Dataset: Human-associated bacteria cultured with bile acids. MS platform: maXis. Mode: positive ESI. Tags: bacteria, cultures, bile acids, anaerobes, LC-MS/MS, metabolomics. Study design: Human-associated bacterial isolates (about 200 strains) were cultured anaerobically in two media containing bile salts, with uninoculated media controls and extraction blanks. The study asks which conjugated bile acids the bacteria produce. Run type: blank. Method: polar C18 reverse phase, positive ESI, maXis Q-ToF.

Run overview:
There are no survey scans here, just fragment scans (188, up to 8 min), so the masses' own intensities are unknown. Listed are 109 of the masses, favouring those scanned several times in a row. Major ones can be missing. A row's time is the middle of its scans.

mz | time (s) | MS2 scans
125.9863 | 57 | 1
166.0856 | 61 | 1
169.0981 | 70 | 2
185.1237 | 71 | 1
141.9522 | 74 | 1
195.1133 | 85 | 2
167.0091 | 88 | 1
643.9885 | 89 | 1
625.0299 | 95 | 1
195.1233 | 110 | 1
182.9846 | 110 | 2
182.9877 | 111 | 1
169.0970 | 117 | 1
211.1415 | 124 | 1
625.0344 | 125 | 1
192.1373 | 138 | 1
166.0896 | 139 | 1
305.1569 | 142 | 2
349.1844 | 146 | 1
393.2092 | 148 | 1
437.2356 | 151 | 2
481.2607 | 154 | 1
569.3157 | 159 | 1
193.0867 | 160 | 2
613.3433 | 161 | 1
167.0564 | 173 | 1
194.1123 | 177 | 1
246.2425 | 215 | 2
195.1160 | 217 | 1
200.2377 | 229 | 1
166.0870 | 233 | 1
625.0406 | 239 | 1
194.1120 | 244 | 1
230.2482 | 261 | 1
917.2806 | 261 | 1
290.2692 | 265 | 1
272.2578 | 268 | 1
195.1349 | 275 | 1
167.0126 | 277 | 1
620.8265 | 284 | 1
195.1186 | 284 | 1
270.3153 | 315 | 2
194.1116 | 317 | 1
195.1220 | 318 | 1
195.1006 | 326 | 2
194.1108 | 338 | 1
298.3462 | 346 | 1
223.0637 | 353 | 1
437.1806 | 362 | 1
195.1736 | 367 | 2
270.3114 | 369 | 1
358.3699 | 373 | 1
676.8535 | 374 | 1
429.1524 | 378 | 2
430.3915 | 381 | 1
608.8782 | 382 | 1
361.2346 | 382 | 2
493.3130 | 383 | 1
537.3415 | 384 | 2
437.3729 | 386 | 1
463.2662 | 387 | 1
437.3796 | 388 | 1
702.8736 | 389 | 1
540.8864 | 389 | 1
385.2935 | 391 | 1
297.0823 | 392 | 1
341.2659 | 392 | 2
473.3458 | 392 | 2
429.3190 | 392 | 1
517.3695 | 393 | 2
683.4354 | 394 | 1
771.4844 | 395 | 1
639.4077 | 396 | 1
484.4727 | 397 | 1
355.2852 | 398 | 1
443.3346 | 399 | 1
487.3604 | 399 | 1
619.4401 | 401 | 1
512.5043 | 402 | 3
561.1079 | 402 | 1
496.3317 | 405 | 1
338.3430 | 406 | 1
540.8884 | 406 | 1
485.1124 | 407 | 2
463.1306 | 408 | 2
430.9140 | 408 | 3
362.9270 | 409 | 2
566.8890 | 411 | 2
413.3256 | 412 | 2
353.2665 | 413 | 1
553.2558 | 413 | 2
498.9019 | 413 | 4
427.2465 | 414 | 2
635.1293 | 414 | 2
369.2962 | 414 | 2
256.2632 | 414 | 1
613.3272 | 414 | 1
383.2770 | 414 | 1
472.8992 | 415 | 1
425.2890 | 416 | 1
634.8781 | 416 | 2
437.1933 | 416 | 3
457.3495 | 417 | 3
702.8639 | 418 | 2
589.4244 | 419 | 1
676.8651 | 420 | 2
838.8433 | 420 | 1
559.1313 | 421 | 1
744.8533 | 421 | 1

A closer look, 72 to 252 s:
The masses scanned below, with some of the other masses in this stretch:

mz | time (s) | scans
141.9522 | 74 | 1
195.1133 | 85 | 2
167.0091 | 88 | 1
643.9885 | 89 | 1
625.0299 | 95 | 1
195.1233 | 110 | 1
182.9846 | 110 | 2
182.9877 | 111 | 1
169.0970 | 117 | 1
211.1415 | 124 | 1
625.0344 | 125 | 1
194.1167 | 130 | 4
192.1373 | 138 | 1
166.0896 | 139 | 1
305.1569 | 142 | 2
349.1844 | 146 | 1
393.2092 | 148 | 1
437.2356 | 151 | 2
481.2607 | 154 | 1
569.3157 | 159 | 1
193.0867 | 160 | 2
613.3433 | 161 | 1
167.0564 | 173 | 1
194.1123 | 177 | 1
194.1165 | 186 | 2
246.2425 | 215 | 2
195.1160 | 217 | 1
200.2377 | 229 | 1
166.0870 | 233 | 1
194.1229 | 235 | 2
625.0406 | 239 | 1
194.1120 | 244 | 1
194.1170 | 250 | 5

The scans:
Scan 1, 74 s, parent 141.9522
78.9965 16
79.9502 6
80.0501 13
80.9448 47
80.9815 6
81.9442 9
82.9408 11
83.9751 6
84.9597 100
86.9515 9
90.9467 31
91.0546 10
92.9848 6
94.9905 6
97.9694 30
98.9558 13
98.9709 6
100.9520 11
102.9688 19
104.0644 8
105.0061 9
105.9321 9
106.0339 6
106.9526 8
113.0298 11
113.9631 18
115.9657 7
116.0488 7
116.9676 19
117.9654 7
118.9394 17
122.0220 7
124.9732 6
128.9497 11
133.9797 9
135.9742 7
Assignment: Reads as inorganic or metal-containing ion.

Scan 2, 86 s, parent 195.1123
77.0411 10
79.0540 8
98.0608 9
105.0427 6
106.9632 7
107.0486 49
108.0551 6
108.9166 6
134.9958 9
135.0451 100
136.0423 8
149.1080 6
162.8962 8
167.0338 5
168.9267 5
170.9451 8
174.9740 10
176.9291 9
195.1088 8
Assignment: The ion is C10H15N2O2+. A better scan would help confirm this.

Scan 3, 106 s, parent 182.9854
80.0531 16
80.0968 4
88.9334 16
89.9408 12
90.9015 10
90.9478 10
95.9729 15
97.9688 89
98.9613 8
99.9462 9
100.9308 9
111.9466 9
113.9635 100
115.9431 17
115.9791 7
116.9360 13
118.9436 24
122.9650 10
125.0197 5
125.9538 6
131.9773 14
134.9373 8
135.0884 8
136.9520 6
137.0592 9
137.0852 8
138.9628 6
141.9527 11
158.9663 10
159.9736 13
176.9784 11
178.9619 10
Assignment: Reads as inorganic or metal-containing ion.

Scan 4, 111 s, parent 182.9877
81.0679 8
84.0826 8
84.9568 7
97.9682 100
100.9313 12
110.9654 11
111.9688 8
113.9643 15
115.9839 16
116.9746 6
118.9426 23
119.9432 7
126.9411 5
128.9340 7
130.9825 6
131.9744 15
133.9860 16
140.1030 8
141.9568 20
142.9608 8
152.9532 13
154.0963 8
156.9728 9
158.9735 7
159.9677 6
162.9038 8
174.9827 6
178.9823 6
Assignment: Reads as inorganic or metal-containing ion.

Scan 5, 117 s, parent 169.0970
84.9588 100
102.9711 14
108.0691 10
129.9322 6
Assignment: Best ion formula, uncertain: C8H13N2O2+. Much of the strong signal is not assigned to this ion.

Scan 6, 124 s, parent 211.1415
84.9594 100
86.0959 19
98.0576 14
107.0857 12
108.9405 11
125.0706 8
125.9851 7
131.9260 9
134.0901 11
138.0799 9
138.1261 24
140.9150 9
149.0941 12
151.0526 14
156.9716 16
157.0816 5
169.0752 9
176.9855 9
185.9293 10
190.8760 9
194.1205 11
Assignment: Fragments with one fitting formula: 86.0959 C5H12N+.

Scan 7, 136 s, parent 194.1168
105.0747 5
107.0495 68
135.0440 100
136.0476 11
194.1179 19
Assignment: The ion is C11H16NO2+. A better scan would help confirm this.
Annotated peaks:
  m/z 194.1179 precursor
  m/z 135.0440 C8H7O2+ loss of C3H9N
  m/z 107.0495 C7H7O+ loss of C4H9NO

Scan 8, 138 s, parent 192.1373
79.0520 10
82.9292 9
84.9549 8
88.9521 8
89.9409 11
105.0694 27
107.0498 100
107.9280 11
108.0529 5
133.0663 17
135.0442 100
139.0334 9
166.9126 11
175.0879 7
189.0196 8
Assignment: The ion is C12H18NO+. A better scan would help confirm this. Much of the strong signal is not assigned to this ion.

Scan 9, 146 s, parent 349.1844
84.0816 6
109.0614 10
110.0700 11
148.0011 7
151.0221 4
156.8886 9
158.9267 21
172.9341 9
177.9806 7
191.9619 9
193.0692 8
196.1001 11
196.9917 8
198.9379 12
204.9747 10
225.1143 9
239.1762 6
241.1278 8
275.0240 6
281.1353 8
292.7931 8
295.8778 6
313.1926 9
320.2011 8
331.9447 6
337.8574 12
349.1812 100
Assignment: Best ion formula, uncertain: C18H23F2N4O+. A better scan would help confirm this.

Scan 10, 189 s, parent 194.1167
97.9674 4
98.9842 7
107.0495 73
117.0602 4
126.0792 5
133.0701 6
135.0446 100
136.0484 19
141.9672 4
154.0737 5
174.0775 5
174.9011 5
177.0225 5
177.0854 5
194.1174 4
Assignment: The ion is C11H16NO2+. A better scan would help confirm this.
Annotated peaks:
  m/z 194.1174 precursor
  m/z 135.0446 C8H7O2+ loss of C3H9N
  m/z 107.0495 C7H7O+ loss of C4H9NO

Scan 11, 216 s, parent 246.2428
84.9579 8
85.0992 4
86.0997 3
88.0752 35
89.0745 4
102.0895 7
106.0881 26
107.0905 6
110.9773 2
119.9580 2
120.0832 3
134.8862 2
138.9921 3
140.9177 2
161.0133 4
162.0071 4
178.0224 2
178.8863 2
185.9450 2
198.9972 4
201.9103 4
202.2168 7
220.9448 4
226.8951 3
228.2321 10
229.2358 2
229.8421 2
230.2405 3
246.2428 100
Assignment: The ion is C14H32NO2+.

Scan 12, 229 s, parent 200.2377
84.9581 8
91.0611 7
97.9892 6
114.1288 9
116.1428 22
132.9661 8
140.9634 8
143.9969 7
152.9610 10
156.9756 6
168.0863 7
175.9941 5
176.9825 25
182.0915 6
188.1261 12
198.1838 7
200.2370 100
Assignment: Best ion formula, uncertain: C13H30N+.

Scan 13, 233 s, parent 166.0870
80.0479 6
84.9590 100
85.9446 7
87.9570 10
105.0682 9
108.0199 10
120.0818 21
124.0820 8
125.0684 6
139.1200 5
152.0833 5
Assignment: The ion is C9H12NO2+. Much of the strong signal is not assigned to this ion.

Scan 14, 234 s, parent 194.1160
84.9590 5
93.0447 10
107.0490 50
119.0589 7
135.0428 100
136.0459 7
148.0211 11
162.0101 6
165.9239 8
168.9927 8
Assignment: Neutral losses: C3H9N to 135.0428.

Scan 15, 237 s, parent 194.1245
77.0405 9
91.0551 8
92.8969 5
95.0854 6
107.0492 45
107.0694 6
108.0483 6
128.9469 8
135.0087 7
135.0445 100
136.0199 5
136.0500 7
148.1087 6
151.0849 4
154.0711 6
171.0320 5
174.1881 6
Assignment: Fragments with one fitting formula: 95.0854 C7H11+.

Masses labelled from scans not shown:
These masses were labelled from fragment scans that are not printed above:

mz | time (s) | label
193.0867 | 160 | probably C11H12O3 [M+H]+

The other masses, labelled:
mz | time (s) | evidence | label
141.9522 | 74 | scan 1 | probably an inorganic or metal-containing ion
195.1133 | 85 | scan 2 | probably C10H15N2O2+
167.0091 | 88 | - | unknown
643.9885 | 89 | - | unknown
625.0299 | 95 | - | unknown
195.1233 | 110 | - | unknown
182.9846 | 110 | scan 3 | probably an inorganic or metal-containing ion
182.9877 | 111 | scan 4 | probably an inorganic or metal-containing ion
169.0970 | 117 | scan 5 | tentatively C8H13N2O2+ (the spectrum may be mixed)
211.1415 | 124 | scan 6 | unknown
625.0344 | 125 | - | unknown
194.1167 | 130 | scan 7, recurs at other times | probably C11H16NO2+ (perhaps background, or a peak's tail)
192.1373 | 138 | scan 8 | probably C12H18NO+ (the spectrum may be mixed)
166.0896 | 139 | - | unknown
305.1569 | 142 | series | likely an ethoxylated polymer, one of a series 44.026 Da apart in neutral mass
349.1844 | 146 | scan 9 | tentatively C18H23F2N4O+
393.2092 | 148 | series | likely an ethoxylated polymer, one of a series 44.026 Da apart in neutral mass
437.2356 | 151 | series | likely an ethoxylated polymer, one of a series 44.026 Da apart in neutral mass
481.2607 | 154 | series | likely an ethoxylated polymer, one of a series 44.026 Da apart in neutral mass
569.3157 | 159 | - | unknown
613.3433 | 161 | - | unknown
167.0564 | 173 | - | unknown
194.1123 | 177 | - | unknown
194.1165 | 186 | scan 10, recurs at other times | probably C11H16NO2+ (perhaps background, or a peak's tail)
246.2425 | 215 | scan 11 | probably C14H32NO2+
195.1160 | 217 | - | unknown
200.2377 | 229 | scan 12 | tentatively C13H30N+
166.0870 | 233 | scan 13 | probably C9H12NO2+ (the spectrum may be mixed)
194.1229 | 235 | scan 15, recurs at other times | unknown (perhaps background, or a peak's tail)
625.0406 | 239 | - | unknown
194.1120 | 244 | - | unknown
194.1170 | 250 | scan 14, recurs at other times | unknown (perhaps background, or a peak's tail)